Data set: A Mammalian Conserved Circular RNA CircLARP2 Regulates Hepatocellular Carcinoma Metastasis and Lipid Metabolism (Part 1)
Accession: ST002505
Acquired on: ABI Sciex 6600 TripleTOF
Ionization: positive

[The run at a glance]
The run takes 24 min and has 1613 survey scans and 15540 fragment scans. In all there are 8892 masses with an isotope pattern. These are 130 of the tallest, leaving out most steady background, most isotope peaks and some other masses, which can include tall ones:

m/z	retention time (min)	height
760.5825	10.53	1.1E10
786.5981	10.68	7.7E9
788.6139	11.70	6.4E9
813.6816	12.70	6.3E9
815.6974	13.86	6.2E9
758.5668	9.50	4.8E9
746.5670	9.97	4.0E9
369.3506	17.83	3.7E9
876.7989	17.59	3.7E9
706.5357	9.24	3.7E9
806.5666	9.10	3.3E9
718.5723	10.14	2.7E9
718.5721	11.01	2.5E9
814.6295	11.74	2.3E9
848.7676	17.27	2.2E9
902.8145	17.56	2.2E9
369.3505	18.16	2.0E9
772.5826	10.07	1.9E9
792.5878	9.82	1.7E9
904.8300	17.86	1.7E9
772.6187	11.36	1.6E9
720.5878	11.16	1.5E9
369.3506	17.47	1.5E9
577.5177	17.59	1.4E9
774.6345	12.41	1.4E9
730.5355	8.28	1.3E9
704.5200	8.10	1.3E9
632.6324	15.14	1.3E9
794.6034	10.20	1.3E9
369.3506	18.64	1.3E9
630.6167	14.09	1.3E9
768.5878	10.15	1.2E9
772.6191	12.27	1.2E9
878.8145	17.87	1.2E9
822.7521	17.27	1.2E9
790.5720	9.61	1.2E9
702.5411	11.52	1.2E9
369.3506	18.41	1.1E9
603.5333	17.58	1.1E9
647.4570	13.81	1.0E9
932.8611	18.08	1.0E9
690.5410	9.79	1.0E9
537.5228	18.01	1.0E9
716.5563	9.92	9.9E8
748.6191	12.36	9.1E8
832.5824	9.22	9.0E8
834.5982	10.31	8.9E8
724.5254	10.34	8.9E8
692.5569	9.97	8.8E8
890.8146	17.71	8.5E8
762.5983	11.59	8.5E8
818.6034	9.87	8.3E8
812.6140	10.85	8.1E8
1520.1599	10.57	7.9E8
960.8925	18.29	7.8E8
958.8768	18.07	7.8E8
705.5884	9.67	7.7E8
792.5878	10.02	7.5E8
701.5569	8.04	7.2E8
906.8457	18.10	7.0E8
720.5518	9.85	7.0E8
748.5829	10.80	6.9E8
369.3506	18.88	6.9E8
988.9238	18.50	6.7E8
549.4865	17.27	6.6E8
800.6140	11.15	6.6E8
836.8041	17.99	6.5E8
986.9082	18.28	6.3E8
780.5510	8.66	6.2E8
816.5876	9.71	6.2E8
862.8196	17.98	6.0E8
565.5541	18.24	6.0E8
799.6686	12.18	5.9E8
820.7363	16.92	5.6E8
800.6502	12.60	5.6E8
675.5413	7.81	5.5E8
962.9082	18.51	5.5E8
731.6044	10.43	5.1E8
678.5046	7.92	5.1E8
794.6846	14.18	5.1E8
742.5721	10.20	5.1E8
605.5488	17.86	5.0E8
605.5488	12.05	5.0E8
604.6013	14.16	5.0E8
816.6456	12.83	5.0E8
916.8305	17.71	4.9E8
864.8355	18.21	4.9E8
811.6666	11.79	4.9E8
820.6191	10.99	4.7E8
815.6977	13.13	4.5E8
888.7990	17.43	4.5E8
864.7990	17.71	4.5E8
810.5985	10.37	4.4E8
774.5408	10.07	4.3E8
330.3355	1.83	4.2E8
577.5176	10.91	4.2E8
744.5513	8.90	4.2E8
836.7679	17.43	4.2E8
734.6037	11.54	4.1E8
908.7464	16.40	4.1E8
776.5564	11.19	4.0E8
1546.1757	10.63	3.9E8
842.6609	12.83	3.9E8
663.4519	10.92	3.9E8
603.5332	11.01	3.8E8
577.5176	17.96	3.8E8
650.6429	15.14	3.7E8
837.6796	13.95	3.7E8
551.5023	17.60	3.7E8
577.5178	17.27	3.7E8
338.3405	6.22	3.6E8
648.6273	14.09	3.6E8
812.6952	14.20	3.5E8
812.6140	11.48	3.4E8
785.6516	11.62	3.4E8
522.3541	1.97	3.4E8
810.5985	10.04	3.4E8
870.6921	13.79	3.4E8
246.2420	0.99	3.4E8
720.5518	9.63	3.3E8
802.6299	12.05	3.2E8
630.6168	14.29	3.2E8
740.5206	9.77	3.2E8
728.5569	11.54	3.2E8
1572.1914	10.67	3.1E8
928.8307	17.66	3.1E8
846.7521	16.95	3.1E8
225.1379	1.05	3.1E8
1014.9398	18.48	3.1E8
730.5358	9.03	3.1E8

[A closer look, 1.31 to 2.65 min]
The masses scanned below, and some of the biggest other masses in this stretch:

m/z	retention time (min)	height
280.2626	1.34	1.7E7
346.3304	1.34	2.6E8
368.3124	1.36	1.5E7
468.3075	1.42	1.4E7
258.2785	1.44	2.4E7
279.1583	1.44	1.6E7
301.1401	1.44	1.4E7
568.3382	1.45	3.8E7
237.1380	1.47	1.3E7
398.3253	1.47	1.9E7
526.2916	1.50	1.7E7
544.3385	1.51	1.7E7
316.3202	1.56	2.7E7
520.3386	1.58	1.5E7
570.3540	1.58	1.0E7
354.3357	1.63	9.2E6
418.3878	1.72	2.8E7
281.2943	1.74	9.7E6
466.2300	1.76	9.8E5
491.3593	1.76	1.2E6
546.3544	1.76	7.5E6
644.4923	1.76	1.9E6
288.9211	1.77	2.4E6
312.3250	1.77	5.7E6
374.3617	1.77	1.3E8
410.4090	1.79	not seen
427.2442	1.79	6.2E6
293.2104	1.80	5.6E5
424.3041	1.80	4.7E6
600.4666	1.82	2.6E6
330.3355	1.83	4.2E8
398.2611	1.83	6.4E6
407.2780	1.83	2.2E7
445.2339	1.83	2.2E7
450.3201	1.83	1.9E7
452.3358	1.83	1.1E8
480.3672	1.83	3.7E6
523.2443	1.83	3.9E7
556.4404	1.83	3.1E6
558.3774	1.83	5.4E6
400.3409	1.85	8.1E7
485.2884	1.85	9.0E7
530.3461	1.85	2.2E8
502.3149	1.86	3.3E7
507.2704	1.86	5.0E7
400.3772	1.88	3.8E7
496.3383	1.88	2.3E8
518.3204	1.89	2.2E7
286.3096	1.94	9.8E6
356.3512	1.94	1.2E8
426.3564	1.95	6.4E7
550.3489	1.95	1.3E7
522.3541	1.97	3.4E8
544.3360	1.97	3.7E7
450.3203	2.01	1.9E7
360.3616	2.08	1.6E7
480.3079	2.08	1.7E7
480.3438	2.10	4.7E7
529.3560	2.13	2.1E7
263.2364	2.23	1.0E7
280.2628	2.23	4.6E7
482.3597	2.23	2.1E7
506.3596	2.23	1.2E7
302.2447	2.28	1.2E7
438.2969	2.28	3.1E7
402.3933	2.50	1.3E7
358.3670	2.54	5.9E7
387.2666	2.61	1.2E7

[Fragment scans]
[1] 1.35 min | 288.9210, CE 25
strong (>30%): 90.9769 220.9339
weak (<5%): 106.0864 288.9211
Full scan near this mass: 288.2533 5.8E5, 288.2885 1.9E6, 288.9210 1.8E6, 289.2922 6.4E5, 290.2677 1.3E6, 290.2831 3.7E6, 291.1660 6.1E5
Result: Reads as inorganic or metal-containing ion. A better scan would help confirm this. Confidence 0.78.

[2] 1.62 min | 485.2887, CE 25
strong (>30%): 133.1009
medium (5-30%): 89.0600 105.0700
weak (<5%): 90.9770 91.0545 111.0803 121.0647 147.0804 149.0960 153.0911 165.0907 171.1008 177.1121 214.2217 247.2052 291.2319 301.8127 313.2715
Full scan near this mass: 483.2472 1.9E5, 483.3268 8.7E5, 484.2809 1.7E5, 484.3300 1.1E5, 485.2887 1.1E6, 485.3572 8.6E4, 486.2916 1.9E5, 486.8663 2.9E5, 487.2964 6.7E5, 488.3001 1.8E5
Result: [M+H]+ of C29H40O6; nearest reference CCCc1ccc(C2OC(C(O)CO)C3OC(c4ccc(CCC)cc4)OC(CCC)C3O2)cc1, or a close isomer.
Peaks: m/z 153.0911 C9H13O2+ | m/z 149.0960 C10H13O+ | m/z 147.0804 C10H11O+ | m/z 133.1009 C10H13+ | m/z 111.0803 C7H11O+ | m/z 105.0700 C8H9+ | m/z 91.0545 C7H7+

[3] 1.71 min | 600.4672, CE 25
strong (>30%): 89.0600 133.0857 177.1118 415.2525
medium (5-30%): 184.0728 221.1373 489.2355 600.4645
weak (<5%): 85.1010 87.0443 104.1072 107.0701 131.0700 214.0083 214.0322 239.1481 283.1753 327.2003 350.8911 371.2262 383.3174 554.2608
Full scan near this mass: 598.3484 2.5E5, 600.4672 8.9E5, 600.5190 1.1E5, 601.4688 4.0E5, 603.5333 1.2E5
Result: Likely Polidocanol, CCCCCCCCCCCCOCCOCCOCCOCCOCCOCCOCCOCCOCCO or a close isomer (C30H62O10, [M+NH4]+). Confidence 0.71. Likely class: Organooxygen compounds.
Peaks: m/z 600.4645 precursor | m/z 283.1753 C12H27O7+ | m/z 177.1118 C8H17O4+ | m/z 133.0857 C6H13O3+ | m/z 89.0600 C4H9O2+ | m/z 87.0443 C4H7O2+

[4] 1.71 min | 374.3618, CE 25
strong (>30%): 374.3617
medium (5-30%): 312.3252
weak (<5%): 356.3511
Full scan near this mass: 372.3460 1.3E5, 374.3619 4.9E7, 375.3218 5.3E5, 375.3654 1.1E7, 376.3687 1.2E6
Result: C22H48NO3+; most likely C22H47NO3 as [M+H]+. No structure assigned. Confidence 0.96.
Peaks: m/z 374.3617 precursor | m/z 312.3252 C20H42NO+
Chance of each structure for C22H47NO3 [M+H]+: 0.41 2-[hexadecyl-[2-(2-hydroxyethoxy)ethyl]amino]ethanol, CCCCCCCCCCCCCCCCN(CCO)CCOCCO | 0.59 something else

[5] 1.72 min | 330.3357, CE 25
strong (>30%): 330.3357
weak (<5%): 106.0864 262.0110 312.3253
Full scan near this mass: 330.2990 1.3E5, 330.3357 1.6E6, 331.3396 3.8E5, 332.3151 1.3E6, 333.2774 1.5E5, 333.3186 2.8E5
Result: Composition C20H44NO2+; not identified further. Confidence 0.99.
Peaks: m/z 330.3357 precursor | m/z 312.3253 C20H42NO+ | m/z 106.0864 C4H12NO2+

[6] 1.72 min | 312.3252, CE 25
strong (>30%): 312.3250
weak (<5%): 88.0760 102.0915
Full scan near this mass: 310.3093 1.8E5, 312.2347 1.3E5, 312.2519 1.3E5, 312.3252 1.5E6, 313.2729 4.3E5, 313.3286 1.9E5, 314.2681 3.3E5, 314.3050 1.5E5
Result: Comes out with scan 4, which has this ion among its fragments, so it may be a piece broken off in the ion source. Going by this scan only: C20H42NO+; most likely C20H41NO as [M+H]+. No structure assigned. Confidence 0.82.
Peaks: m/z 312.3250 precursor | m/z 102.0915 C5H12NO+ | m/z 88.0760 C4H10NO+
Chance of each structure for C20H41NO [M+H]+: 0.10 4-hexadecylmorpholine, CCCCCCCCCCCCCCCCN1CCOCC1 | 0.09 Icosanamide, CCCCCCCCCCCCCCCCCCCC(N)=O | 0.81 something else

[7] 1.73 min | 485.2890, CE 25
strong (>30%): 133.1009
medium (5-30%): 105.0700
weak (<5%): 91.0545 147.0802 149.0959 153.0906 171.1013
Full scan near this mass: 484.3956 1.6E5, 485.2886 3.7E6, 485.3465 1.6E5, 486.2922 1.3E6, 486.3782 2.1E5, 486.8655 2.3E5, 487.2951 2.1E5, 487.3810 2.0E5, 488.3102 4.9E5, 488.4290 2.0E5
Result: C29H40O6, [M+H]+: c1cc(CCC)ccc1C1OC(C(O)CO)C2OC(c3ccc(CCC)cc3)OC(CCC)C2O1 or an isomer (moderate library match).
Peaks: m/z 153.0906 C9H13O2+ | m/z 149.0959 C10H13O+ | m/z 147.0802 C10H11O+ | m/z 133.1009 C10H13+ | m/z 105.0700 C8H9+ | m/z 91.0545 C7H7+

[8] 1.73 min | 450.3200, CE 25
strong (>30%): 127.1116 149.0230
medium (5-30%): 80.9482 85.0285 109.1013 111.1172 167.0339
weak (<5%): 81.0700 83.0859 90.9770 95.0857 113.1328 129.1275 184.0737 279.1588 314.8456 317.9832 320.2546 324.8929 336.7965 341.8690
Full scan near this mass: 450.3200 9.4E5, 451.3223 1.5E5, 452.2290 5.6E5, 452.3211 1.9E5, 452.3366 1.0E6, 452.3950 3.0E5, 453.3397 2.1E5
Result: Tentative composition C26H44NO5+. Confidence 0.82. Likely class: Benzene and substituted derivatives.
Peaks: m/z 167.0339 C8H7O4+ | m/z 149.0230 C8H5O3+ | m/z 127.1116 C8H15O+ | m/z 111.1172 C8H15+ | m/z 109.1013 C8H13+ | m/z 85.0285 C4H5O2+

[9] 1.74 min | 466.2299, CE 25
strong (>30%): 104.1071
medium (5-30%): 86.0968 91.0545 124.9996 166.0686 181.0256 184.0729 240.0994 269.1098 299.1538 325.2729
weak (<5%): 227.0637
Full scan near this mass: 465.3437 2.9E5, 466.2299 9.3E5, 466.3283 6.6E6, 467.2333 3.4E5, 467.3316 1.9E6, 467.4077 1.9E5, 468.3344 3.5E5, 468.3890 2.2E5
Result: Low-mass fragments fit 104.1071 C5H14NO+, 91.0545 C7H7+, 86.0968 C5H12N+. The spectrum may be mixed.

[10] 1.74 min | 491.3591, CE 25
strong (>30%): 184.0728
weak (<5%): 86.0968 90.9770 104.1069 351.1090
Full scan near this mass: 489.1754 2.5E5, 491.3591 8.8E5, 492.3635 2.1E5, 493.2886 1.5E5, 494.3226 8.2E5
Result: Tentative composition C25H52N2O5P+. Confidence 0.67.
Peaks: m/z 184.0728 C5H15NO4P+
Chance of each structure for C25H51N2O5P [M+H]+: 0.12 CCCCCCCCC=CCCCCCCCC(=O)NCCOP(=O)([O-])OCC[N+](C)(C)C (in silico) | 0.88 something else

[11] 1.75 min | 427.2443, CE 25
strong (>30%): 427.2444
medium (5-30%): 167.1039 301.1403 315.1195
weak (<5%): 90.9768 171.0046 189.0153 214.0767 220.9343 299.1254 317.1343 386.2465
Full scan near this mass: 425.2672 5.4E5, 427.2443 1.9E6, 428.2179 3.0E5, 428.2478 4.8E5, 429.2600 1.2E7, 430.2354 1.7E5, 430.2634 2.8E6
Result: C24H36NaO5+; most likely C24H36O5 as [M+Na]+. No structure assigned. Confidence 0.96.
Peaks: m/z 427.2444 precursor | m/z 315.1195 C16H20NaO5+ | m/z 301.1403 C16H22NaO4+ | m/z 299.1254 C16H20NaO4+ | m/z 189.0153 C8H6NaO4+ | m/z 167.1039 C8H16NaO2+
Chance of each structure for C24H36O5 [M+Na]+: 0.08 CCCCC(CC)COC(=O)c1ccccc1C(=O)OCC(CC)CCC(C)=O (in silico) | 0.05 2-O-octanoyl 1-O-octyl benzene-1,2-dicarboxylate, CCCCCCCCOC(=O)c1ccccc1C(=O)OC(=O)CCCCCCC | 0.87 something else

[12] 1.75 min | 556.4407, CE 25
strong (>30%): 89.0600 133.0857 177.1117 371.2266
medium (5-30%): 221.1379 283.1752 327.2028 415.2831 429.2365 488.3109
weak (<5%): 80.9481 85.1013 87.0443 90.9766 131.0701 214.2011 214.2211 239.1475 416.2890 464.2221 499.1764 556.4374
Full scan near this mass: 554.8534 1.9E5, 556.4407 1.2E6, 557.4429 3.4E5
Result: Likely Octaethylene glycol monododecyl ether, CCCCCCCCCCCCOCCOCCOCCOCCOCCOCCOCCOCCO or a close isomer (C28H58O9, [M+NH4]+). Confidence 0.73.
Peaks: m/z 556.4374 precursor | m/z 371.2266 C16H35O9+ | m/z 283.1752 C12H27O7+ | m/z 221.1379 C10H21O5+ | m/z 177.1117 C8H17O4+ | m/z 133.0857 C6H13O3+ | m/z 89.0600 C4H9O2+

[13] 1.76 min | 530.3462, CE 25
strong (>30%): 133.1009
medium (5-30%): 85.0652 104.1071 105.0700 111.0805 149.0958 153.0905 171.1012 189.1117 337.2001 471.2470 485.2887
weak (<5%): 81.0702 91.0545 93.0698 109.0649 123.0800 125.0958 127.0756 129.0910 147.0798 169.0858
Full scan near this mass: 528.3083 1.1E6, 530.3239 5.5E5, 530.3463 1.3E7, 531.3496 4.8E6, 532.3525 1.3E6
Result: Composition C31H48NO6+; not identified further. Confidence 0.97.
Peaks: m/z 485.2887 C29H41O6+ | m/z 337.2001 C19H29O5+ | m/z 189.1117 C9H17O4+ | m/z 171.1012 C9H15O3+ | m/z 153.0905 C9H13O2+ | m/z 149.0958 C10H13O+ | m/z 147.0798 C10H11O+ | m/z 133.1009 C10H13+ | m/z 111.0805 C7H11O+ | m/z 105.0700 C8H9+ | m/z 85.0652 C5H9O+

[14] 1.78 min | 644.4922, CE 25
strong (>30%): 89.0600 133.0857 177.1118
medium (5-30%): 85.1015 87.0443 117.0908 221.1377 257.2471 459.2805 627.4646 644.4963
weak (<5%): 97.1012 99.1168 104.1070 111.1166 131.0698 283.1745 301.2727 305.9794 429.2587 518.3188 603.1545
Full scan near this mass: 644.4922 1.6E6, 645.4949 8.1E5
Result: Level 3: related to the [M+NH4]+ ion of Polidocanol, CCCCCCCCCCCCOCCOCCOCCOCCOCCOCCOCCOCCOCCO, with +C2H4O (+44.0262 Da). (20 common, 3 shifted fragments) That gives C32H66O11 ([M+NH4]+). Treat the relationship as a lead only.
Peaks: m/z 644.4963 precursor | m/z 459.2805 C20H43O11+ | m/z 283.1745 C12H27O7+ | m/z 257.2471 C16H33O2+ | m/z 221.1377 C10H21O5+ | m/z 177.1118 C8H17O4+ | m/z 133.0857 C6H13O3+ | m/z 131.0698 C6H11O3+ | m/z 117.0908 C6H13O2+ | m/z 111.1166 C8H15+ | m/z 99.1168 C7H15+ | m/z 97.1012 C7H13+ | m/z 89.0600 C4H9O2+ | m/z 87.0443 C4H7O2+ | m/z 85.1015 C6H13+

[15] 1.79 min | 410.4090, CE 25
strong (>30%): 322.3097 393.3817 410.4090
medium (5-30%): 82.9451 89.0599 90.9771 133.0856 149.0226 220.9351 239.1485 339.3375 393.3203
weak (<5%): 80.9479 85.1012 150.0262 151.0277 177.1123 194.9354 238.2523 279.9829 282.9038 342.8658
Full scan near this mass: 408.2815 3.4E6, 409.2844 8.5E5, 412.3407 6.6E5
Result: Likely the lipid FA 18:1 amide of spermidine (C25H51N3O, [M+H]+).

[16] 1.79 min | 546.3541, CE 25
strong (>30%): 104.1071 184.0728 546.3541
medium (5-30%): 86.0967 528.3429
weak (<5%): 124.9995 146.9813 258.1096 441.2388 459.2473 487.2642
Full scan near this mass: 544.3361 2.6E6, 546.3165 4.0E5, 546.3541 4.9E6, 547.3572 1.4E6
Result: Likely the lipid LPC 20:3 (C28H52NO7P, [M+H]+). Confidence 0.71.
Peaks: m/z 546.3541 precursor | m/z 184.0728 C5H15NO4P+ | m/z 104.1071 C5H14NO+ | m/z 86.0967 C5H12N+

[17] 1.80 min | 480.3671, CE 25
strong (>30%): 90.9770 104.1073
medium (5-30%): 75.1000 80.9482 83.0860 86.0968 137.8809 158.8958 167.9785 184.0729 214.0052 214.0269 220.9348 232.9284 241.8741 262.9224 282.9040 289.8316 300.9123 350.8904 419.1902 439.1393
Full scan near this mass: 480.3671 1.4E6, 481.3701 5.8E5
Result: Tentative composition C28H50NO5+. A better scan would help confirm this.

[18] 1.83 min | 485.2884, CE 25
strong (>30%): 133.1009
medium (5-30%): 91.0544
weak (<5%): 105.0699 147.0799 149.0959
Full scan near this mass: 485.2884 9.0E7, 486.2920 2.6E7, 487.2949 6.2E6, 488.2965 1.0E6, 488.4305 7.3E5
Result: C29H40O6, [M+H]+: CCCc1ccc(C2OC(C(O)CO)C3OC(c4ccc(CCC)cc4)OC(CCC)C3O2)cc1 or an isomer (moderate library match).
Peaks: m/z 149.0959 C10H13O+ | m/z 147.0799 C10H11O+ | m/z 133.1009 C10H13+ | m/z 105.0699 C8H9+ | m/z 91.0544 C7H7+

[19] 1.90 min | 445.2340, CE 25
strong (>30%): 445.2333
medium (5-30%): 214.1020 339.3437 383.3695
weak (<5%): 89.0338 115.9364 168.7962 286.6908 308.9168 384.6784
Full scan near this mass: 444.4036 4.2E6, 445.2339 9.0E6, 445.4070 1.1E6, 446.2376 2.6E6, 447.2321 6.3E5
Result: Tentative composition C24H38KO5+. Another ion of the same compound would help confirm this.

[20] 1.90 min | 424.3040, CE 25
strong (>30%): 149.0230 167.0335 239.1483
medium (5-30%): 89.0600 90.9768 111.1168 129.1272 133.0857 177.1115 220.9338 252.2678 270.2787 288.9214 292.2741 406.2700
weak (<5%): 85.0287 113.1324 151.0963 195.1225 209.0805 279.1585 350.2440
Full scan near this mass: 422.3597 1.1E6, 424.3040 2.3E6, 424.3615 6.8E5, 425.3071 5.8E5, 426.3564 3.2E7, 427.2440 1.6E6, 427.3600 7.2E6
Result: Comes out with scan 19, and together they fit one molecule, C24H38O5, as [M+K]+ there and [M+NH4]+ here. So this ion is probably C24H42NO5+.
Peaks: m/z 270.2787 C17H36NO+ | m/z 252.2678 C17H34N+ | m/z 167.0335 C8H7O4+ | m/z 149.0230 C8H5O3+ | m/z 129.1272 C8H17O+ | m/z 111.1168 C8H15+

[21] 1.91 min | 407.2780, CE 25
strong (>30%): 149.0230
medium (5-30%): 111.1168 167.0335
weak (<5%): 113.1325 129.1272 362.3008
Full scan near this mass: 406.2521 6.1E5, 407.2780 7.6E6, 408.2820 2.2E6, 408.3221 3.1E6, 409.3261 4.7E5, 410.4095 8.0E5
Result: Comes out with scan 19, and together they fit one molecule, C24H38O5, as [M+K]+ there and [M+H]+ here. So this ion is probably C24H39O5+.
Peaks: m/z 167.0335 C8H7O4+ | m/z 149.0230 C8H5O3+ | m/z 129.1272 C8H17O+ | m/z 111.1168 C8H15+
Chance of each structure for C24H38O5 [M+H]+: 0.05 CCCCC(CC)COC(=O)c1ccccc1C(=O)OCC(CC)CC(O)CC | 0.05 CCCCCCCCOC(=O)c1ccccc1C(=O)OCCCCCCCCO (in silico) | 0.90 something else

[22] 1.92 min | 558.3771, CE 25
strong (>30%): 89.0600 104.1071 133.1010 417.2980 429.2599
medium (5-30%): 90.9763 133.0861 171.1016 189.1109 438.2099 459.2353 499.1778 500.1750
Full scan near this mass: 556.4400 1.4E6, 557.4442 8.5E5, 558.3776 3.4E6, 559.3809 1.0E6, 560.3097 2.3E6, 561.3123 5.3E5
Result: Composition C33H52NO6+; not identified further.

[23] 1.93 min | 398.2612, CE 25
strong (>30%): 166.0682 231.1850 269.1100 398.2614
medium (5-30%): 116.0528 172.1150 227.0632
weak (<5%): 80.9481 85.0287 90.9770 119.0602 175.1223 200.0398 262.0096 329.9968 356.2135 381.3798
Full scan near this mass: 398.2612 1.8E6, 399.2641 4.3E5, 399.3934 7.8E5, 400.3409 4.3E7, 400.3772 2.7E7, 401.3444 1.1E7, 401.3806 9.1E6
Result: Tentative composition C24H36N3S+. Confidence 0.80.
Peaks: m/z 398.2614 precursor | m/z 269.1100 C16H17N2S+ | m/z 231.1850 C15H23N2+ | m/z 227.0632 C13H11N2S+ | m/z 175.1223 C11H15N2+ | m/z 172.1150 C9H18NS+ | m/z 166.0682 C9H12NS+ | m/z 119.0602 C7H7N2+ | m/z 116.0528 C5H10NS+

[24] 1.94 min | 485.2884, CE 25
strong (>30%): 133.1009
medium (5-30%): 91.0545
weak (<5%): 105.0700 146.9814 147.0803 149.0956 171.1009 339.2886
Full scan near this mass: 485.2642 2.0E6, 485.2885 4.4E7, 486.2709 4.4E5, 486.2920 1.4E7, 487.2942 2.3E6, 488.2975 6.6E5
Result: Likely CCCc1ccc(C2OC(C(O)CO)C3OC(c4ccc(CCC)cc4)OC(CCC)C3O2)cc1 (C29H40O6, [M+H]+). Confidence 0.86.
Peaks: m/z 133.1009 C10H13+ | m/z 91.0545 C7H7+ benzyl/tropylium
Chance of each structure for C29H40O6 [M+H]+: 0.86 CCCc1ccc(C2OC(C(O)CO)C3OC(c4ccc(CCC)cc4)OC(CCC)C3O2)cc1 | 0.14 something else

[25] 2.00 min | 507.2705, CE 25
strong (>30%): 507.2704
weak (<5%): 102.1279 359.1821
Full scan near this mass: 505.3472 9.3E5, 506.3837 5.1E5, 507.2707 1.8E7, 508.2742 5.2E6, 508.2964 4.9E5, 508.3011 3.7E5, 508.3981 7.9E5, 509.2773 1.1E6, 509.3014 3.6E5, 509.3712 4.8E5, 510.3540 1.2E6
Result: Appears at about the same time as scan 24, and together they fit one molecule, C29H40O6, as [M+H]+ there and [M+Na]+ here. Likely CCCc1ccc(C2OC(C(O)CO)C3OC(c4ccc(CCC)cc4)OC(CCC)C3O2)cc1 (C29H40O6, [M+Na]+). Another ion of the same compound would help confirm this. Confidence 0.84.
Peaks: m/z 507.2704 precursor | m/z 359.1821 C19H28NaO5+

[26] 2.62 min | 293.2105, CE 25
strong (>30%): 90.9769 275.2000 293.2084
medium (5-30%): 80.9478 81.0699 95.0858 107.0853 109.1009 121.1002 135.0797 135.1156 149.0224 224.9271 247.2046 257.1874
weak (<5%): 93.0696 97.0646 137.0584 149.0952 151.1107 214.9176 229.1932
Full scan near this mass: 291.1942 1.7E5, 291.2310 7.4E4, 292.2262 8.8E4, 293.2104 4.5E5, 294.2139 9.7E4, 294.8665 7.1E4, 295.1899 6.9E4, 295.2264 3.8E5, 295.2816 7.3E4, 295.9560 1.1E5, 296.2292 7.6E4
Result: Neutral losses: H2O to 275.2000, CH2O2 to 247.2046. Low-mass fragments fit 109.1009 C8H13+, 107.0853 C8H11+, 97.0646 C6H9O+, 95.0858 C7H11+, 93.0696 C7H9+, 81.0699 C6H9+.

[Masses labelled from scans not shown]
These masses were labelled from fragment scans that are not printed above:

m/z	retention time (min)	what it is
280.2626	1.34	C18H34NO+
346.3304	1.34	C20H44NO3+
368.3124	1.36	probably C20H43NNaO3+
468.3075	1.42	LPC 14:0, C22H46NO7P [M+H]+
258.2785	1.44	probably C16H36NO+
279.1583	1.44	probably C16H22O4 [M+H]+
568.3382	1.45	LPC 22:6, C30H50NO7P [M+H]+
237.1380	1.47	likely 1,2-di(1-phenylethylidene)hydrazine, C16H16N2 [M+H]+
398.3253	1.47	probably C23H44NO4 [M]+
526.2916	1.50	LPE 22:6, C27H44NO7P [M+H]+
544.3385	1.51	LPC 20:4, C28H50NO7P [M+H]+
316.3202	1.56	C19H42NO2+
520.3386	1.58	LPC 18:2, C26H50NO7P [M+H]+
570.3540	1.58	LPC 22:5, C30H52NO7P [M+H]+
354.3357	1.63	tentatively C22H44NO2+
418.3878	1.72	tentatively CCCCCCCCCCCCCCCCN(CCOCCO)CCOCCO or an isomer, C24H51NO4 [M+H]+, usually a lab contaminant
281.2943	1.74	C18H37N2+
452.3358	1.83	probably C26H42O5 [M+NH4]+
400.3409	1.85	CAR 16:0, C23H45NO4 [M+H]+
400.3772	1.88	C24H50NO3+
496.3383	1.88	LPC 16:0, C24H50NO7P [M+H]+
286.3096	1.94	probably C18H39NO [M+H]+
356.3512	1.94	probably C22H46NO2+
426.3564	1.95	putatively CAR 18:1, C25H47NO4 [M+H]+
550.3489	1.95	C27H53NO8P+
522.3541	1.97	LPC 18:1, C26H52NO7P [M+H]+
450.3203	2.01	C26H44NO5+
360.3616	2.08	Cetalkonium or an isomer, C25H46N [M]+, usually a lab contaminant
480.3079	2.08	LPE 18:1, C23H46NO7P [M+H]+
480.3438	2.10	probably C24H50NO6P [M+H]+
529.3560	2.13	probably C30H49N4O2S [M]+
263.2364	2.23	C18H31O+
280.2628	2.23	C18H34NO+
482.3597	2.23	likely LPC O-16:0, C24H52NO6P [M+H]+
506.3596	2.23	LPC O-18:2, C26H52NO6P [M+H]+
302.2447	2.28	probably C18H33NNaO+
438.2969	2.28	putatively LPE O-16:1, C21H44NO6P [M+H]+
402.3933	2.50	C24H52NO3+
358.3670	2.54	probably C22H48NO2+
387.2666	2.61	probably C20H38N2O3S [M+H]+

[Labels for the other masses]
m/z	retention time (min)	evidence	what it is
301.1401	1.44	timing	probably [M+Na]+ of the molecule that gives 279.1583 (C16H22O4)
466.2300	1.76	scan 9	unknown
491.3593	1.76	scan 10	tentatively C25H52N2O5P+
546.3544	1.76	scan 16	likely LPC 20:3, C28H52NO7P [M+H]+
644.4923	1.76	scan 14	probably C32H66O11 [M+NH4]+
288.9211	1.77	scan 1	probably an inorganic or metal-containing ion
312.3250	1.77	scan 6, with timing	C20H42NO+, probably an in-source fragment of the molecule that gives 374.3617 (C22H47NO3)
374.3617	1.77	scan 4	probably C22H47NO3 [M+H]+
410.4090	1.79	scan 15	likely FA 18:1 amide of spermidine, C25H51N3O [M+H]+ (not in the survey scan, so doubtful)
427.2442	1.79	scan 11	probably C24H36O5 [M+Na]+
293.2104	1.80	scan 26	unknown
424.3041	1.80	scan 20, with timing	probably [M+NH4]+ of the molecule that gives 407.2780 (C24H38O5)
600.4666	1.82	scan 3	likely Polidocanol or an isomer, C30H62O10 [M+NH4]+, usually a lab contaminant
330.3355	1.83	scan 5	C20H44NO2+
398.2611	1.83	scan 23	tentatively C24H36N3S+
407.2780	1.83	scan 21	probably C24H38O5 [M+H]+
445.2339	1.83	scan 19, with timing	probably [M+K]+ of the molecule that gives 407.2780 (C24H38O5)
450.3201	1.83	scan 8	tentatively C26H44NO5+
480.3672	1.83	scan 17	tentatively C28H50NO5+
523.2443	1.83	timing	probably [M+K]+ of the molecule that gives 485.2884 (C29H40O6)
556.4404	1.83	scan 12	likely Octaethylene glycol monododecyl ether or an isomer, C28H58O9 [M+NH4]+, usually a lab contaminant
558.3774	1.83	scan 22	probably C33H52NO6+
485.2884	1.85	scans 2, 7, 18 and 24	likely CCCc1ccc(C2OC(C(O)CO)C3OC(c4ccc(CCC)cc4)OC(CCC)C3O2)cc1, C29H40O6 [M+H]+
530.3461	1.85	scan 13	C31H48NO6+
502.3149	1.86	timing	probably [M+NH4]+ of the molecule that gives 485.2884 (C29H40O6)
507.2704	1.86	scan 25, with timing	probably [M+Na]+ of the molecule that gives 485.2884 (C29H40O6)
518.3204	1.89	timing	probably [M+Na]+ of the molecule that gives 496.3383 (LPC 16:0)
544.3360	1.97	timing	probably [M+Na]+ of the molecule that gives 522.3541 (LPC 18:1)

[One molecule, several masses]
- At 1.44 min, 2 masses probably come from one molecule, C16H22O4: 279.1583 [M+H]+ and 301.1401 [M+Na]+.
- At 1.77 min, 2 masses probably come from one molecule, C22H47NO3: 374.3617 [M+H]+ and 312.3250 fragment.
- At 1.83 min, 3 masses probably come from one molecule, C24H38O5: 407.2780 [M+H]+, 424.3041 [M+NH4]+ and 445.2339 [M+K]+.
- At 1.85 min, 4 masses probably come from one molecule, likely CCCc1ccc(C2OC(C(O)CO)C3OC(c4ccc(CCC)cc4)OC(CCC)C3O2)cc1 (C29H40O6): 485.2884 [M+H]+, 507.2704 [M+Na]+, 502.3149 [M+NH4]+ and 523.2443 [M+K]+.
- At 1.88 min, 2 masses probably come from one molecule, LPC 16:0 (C24H50NO7P): 496.3383 [M+H]+ and 518.3204 [M+Na]+.
- At 1.97 min, 2 masses probably come from one molecule, LPC 18:1 (C26H52NO7P): 522.3541 [M+H]+ and 544.3360 [M+Na]+.